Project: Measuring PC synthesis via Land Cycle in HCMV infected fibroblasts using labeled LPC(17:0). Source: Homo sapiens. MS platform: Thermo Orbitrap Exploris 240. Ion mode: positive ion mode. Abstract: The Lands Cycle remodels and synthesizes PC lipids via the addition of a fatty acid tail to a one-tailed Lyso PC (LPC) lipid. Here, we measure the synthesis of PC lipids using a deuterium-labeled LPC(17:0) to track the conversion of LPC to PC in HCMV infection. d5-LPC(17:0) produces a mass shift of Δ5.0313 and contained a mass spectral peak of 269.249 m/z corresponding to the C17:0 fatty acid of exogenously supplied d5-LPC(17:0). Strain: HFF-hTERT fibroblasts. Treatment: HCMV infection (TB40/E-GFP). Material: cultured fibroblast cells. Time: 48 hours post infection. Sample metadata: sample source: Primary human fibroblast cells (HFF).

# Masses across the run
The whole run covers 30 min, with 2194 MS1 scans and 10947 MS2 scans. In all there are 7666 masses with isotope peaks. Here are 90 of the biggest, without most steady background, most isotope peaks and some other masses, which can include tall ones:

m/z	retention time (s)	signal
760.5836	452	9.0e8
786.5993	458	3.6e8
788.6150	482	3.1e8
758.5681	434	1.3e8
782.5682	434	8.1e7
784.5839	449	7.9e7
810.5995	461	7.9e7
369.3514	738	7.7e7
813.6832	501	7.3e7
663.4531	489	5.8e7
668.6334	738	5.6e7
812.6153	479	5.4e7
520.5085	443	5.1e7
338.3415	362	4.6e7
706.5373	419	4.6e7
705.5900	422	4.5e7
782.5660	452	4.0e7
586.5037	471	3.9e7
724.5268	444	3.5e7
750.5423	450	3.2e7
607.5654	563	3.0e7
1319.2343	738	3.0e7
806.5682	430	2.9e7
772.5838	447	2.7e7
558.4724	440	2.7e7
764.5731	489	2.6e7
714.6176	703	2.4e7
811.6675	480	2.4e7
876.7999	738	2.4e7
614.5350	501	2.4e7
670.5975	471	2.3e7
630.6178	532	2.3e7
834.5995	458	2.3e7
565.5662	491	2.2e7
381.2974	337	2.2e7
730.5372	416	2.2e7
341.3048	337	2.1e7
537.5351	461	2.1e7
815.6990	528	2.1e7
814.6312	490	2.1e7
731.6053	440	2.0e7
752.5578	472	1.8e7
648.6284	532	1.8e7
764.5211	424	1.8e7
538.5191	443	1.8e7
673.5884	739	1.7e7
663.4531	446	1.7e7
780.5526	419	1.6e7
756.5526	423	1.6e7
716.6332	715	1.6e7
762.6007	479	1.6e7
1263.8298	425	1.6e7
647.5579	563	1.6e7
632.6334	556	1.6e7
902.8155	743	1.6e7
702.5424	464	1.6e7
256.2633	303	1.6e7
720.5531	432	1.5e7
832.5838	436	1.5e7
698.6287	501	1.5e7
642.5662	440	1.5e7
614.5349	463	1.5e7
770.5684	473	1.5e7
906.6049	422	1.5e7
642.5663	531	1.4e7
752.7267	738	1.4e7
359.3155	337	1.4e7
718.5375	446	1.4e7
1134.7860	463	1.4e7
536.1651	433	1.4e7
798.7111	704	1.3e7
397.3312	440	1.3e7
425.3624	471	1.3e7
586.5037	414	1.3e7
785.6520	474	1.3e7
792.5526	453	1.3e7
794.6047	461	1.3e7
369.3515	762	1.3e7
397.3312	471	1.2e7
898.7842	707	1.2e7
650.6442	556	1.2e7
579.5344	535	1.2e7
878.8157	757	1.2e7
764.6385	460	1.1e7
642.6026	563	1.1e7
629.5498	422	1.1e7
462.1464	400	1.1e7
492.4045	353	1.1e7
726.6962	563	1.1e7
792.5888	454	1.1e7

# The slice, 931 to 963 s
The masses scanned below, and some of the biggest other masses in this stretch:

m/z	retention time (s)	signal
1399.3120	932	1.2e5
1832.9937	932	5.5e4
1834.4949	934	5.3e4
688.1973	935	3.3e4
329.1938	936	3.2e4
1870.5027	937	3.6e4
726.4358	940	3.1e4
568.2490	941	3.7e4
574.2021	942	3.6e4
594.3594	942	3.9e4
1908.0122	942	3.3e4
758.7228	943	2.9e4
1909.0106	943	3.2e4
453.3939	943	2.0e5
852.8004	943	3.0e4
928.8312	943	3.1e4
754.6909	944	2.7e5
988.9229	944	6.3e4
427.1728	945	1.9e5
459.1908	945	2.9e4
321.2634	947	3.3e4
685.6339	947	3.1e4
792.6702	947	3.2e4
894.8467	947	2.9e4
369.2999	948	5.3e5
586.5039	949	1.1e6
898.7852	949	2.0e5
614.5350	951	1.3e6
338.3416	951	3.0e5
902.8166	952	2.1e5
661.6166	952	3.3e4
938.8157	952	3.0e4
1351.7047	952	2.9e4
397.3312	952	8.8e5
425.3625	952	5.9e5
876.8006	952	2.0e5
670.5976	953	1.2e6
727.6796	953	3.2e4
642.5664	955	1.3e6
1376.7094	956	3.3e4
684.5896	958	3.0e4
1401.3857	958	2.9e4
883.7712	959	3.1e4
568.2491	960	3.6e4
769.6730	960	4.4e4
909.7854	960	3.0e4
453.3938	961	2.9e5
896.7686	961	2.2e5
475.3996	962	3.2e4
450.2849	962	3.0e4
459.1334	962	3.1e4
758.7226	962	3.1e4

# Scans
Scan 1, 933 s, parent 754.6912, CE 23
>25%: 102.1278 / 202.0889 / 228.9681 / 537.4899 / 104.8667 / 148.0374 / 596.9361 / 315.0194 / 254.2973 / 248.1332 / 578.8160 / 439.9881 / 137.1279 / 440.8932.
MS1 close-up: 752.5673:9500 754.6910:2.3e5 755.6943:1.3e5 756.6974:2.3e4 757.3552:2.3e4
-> Best ion formula, uncertain: C46H92NO6+. Some main peaks are unassigned, so the spectrum may be mixed.

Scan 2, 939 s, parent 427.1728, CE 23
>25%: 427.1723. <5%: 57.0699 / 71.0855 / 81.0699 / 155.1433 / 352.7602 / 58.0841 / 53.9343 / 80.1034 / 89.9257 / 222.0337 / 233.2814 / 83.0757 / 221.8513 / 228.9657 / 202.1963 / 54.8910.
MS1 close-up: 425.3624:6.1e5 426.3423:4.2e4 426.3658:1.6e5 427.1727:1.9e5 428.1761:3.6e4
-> Best ion formula, uncertain: C22H28NaO7+. This scan alone may not settle the call.

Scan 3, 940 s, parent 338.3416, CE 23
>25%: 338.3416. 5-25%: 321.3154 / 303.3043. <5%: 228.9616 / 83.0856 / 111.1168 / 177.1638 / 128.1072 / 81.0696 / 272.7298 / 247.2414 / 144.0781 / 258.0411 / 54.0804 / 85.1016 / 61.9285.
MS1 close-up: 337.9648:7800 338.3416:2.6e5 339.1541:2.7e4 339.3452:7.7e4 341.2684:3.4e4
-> Ion formula C22H44NO+; adduct and structure open.
Peaks:
  81.0696 C6H9+
  83.0856 C6H11+
  85.1016 C6H13+
  111.1168 C8H15+
  128.1072 C7H14NO+
  177.1638 C13H21+
  303.3043 C22H39+ loss of H2O + NH3
  321.3154 C22H41O+ loss of NH3
  338.3416 C22H44NO+ (precursor)

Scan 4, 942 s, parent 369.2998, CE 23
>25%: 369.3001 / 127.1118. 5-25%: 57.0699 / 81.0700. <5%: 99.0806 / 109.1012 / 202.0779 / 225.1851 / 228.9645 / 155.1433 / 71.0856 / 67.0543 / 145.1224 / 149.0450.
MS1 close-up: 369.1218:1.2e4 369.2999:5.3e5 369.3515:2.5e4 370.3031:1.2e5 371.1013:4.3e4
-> Ion formula C22H41O4+; adduct and structure open. Possibly formed in the source.
Peaks:
  57.0699 C4H9+
  71.0856 C5H11+
  81.0700 C6H9+
  99.0806 C6H11O+
  109.1012 C8H13+
  127.1118 C8H15O+
  155.1433 C10H19O+
  225.1851 C14H25O2+
  369.3001 C22H41O4+ (precursor)

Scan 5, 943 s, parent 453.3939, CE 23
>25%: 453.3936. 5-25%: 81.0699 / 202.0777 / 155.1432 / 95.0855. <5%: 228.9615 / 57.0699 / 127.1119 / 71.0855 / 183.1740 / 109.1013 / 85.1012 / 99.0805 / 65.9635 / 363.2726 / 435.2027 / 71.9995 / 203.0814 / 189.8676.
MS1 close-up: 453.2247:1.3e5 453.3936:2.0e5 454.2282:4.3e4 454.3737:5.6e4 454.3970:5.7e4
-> Ion formula C28H53O4+; adduct and structure open. Possibly formed in the source.
Peaks:
  57.0699 C4H9+
  71.0855 C5H11+
  81.0699 C6H9+
  85.1012 C6H13+
  95.0855 C7H11+
  99.0805 C6H11O+
  109.1013 C8H13+
  127.1119 C8H15O+
  155.1432 C10H19O+
  183.1740 C12H23O+
  453.3936 C28H53O4+ (precursor)

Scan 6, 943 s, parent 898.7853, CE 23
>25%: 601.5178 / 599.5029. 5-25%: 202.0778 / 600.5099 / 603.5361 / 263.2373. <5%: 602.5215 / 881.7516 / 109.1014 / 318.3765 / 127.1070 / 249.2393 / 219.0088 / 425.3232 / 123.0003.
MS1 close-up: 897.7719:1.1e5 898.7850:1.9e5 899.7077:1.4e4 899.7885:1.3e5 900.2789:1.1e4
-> triacylglycerol; TG 54:5; C57H100O6; [M+NH4]+.
Peaks:
  202.0778 C16H10+•
  263.2373 C18H31O+
  599.5029 C39H67O4+
  600.5099 C39H68O4+•
  601.5178 C39H69O4+
  603.5361 C39H71O4+

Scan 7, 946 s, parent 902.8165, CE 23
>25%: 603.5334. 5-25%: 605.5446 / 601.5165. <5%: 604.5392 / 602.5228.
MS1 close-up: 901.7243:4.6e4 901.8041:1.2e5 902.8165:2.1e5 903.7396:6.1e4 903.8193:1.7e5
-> triacylglycerol; TG 54:3; C57H104O6; [M+NH4]+. Sum composition; the individual chains are not resolved.
Peaks:
  603.5334 C39H71O4+

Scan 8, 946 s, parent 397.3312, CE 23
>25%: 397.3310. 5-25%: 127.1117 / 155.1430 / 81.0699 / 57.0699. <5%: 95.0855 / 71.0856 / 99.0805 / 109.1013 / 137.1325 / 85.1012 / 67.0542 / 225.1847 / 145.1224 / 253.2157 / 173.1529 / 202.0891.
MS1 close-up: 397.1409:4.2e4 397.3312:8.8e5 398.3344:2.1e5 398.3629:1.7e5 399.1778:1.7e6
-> Ion formula C24H45O4+; adduct and structure open. Possibly formed in the source.
Peaks:
  57.0699 C4H9+
  67.0542 C5H7+
  71.0856 C5H11+
  81.0699 C6H9+
  85.1012 C6H13+
  95.0855 C7H11+
  99.0805 C6H11O+
  109.1013 C8H13+
  127.1117 C8H15O+
  137.1325 C10H17+
  145.1224 C8H17O2+
  155.1430 C10H19O+
  173.1529 C10H21O2+
  225.1847 C14H25O2+
  253.2157 C16H29O2+
  397.3310 C24H45O4+ (precursor)

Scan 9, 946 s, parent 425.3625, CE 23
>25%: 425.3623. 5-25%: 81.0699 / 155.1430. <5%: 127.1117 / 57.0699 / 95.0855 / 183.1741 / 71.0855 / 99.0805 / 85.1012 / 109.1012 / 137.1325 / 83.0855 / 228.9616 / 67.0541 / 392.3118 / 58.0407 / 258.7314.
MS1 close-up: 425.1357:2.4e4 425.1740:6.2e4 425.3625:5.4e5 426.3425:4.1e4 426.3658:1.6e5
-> Ion formula C26H49O4+; adduct and structure open. Possibly formed in the source.
Peaks:
  57.0699 C4H9+
  67.0541 C5H7+
  71.0855 C5H11+
  81.0699 C6H9+
  83.0855 C6H11+
  85.1012 C6H13+
  95.0855 C7H11+
  99.0805 C6H11O+
  109.1012 C8H13+
  127.1117 C8H15O+
  137.1325 C10H17+
  155.1430 C10H19O+
  183.1741 C12H23O+
  425.3623 C26H49O4+ (precursor)

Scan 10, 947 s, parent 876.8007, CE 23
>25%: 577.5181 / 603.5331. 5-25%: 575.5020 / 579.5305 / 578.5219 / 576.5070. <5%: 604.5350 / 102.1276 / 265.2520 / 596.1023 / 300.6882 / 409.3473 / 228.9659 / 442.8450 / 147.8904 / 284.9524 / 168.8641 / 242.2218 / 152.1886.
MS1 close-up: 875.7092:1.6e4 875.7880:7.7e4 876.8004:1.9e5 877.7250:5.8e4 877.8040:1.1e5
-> triacylglycerol; TG 52:2; C55H102O6; [M+NH4]+. Sum composition; the individual chains are not resolved.
Peaks:
  575.5020 C37H67O4+
  577.5181 C37H69O4+
  603.5331 C39H71O4+

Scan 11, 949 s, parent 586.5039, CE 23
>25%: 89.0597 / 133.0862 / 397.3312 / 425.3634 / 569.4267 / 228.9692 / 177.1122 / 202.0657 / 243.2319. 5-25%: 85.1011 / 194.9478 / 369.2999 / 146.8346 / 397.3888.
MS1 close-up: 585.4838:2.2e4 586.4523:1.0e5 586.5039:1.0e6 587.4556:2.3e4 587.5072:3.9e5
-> Best ion formula, uncertain: C34H68NO6+.
Peaks:
  85.1011 C6H13+
  243.2319 C15H31O2+
  369.2999 C22H41O4+
  397.3312 C24H45O4+
  425.3634 C26H49O4+

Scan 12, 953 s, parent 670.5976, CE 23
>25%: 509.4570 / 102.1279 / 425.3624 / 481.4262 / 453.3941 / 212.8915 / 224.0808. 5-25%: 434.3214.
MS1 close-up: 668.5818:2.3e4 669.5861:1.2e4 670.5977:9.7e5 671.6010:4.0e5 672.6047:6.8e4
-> Ion formula C40H80NO6+; adduct and structure open. Likely class: Glycerolipids.
Peaks:
  425.3624 C26H49O4+
  453.3941 C28H53O4+
  481.4262 C30H57O4+
  509.4570 C32H61O4+

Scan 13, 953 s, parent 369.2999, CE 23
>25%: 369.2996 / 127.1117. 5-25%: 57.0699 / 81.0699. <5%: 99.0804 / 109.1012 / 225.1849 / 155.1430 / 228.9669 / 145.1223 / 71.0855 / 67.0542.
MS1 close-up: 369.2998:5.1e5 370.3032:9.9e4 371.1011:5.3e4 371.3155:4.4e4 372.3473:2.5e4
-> Ion formula C22H41O4+; adduct and structure open. Possibly formed in the source.
Peaks:
  57.0699 C4H9+
  81.0699 C6H9+
  99.0804 C6H11O+
  109.1012 C8H13+
  127.1117 C8H15O+
  155.1430 C10H19O+
  225.1849 C14H25O2+
  369.2996 C22H41O4+ (precursor)

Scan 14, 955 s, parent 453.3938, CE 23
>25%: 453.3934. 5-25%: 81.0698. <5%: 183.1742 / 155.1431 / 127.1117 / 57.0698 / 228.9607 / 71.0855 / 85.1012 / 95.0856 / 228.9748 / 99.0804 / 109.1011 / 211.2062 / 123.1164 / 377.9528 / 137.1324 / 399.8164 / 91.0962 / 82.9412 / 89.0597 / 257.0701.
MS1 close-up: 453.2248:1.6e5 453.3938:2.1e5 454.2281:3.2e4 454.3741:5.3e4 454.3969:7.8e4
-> Ion formula C28H53O4+; adduct and structure open. Possibly formed in the source.
Peaks:
  57.0698 C4H9+
  71.0855 C5H11+
  81.0698 C6H9+
  85.1012 C6H13+
  95.0856 C7H11+
  99.0804 C6H11O+
  109.1011 C8H13+
  123.1164 C9H15+
  127.1117 C8H15O+
  137.1324 C10H17+
  155.1431 C10H19O+
  183.1742 C12H23O+
  211.2062 C14H27O+
  453.3934 C28H53O4+ (precursor)

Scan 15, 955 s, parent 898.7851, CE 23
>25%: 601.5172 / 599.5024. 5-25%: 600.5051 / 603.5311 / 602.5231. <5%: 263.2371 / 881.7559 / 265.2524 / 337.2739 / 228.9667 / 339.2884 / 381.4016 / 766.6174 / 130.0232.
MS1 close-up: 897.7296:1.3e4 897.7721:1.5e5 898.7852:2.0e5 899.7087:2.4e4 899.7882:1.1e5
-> Lipid: TG 54:5 (C57H100O6, [M+NH4]+). Only the total of carbons and double bonds is known.
Peaks:
  263.2371 C18H31O+
  599.5024 C39H67O4+
  601.5172 C39H69O4+

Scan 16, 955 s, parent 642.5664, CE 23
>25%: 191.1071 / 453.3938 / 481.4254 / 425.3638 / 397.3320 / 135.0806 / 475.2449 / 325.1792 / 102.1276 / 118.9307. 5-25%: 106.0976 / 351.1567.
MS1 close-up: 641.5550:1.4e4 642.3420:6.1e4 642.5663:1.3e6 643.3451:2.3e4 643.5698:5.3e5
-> Ion formula C38H76NO6+; adduct and structure open. Likely class: Glycerolipids.
Peaks:
  135.0806 C9H11O+
  191.1071 C12H15O2+
  397.3320 C24H45O4+
  425.3638 C26H49O4+
  453.3938 C28H53O4+
  481.4254 C30H57O4+

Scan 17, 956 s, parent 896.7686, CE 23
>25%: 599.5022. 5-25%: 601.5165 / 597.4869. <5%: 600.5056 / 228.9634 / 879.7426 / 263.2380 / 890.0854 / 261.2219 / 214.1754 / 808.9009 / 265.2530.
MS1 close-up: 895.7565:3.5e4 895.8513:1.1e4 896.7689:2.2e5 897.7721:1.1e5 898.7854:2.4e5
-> triacylglycerol; TG 54:6; C57H98O6; [M+NH4]+. Sum composition; the individual chains are not resolved.
Peaks:
  597.4869 C39H65O4+
  599.5022 C39H67O4+

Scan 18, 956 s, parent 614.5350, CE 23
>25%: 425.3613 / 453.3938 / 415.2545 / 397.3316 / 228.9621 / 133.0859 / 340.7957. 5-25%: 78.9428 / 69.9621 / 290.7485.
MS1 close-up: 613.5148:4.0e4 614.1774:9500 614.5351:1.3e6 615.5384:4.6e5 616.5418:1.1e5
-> Best ion formula, uncertain: C36H72NO6+.
Peaks:
  397.3316 C24H45O4+
  425.3613 C26H49O4+
  453.3938 C28H53O4+

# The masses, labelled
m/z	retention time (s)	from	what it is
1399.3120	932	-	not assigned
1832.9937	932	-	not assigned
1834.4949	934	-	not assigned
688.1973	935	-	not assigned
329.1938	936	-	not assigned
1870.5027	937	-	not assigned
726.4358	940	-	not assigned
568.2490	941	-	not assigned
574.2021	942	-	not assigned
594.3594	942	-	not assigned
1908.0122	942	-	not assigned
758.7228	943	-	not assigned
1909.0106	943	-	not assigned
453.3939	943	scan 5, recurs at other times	C28H53O4+ (perhaps background, or a peak's tail)
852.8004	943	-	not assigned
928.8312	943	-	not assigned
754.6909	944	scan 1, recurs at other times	tentatively C46H92NO6+ (the spectrum may be mixed) (perhaps background, or a peak's tail)
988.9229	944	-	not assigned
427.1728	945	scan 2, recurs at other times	tentatively C22H28NaO7+ (perhaps background, or a peak's tail)
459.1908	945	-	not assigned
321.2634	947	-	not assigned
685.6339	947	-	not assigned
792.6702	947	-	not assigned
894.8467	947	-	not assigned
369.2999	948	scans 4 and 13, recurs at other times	C22H41O4+ (perhaps background, or a peak's tail)
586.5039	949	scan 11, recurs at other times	tentatively C34H68NO6+ (perhaps background, or a peak's tail)
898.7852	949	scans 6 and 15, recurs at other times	TG 54:5, C57H100O6 [M+NH4]+ (perhaps background, or a peak's tail)
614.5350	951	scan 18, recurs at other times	tentatively C36H72NO6+ (perhaps background, or a peak's tail)
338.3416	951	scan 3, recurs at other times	C22H44NO+ (perhaps background, or a peak's tail)
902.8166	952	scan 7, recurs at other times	TG 54:3, C57H104O6 [M+NH4]+ (perhaps background, or a peak's tail)
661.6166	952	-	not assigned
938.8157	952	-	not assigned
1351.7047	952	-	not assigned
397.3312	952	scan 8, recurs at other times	C24H45O4+ (perhaps background, or a peak's tail)
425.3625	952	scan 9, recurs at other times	C26H49O4+ (perhaps background, or a peak's tail)
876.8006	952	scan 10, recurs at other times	TG 52:2, C55H102O6 [M+NH4]+ (perhaps background, or a peak's tail)
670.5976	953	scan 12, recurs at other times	C40H80NO6+ (perhaps background, or a peak's tail)
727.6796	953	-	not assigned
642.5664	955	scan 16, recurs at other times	C38H76NO6+ (perhaps background, or a peak's tail)
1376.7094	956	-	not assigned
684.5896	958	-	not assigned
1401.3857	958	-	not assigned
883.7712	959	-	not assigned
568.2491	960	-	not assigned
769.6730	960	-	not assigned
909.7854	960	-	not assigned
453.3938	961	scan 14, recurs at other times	C28H53O4+ (perhaps background, or a peak's tail)
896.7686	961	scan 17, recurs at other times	TG 54:6, C57H98O6 [M+NH4]+ (perhaps background, or a peak's tail)
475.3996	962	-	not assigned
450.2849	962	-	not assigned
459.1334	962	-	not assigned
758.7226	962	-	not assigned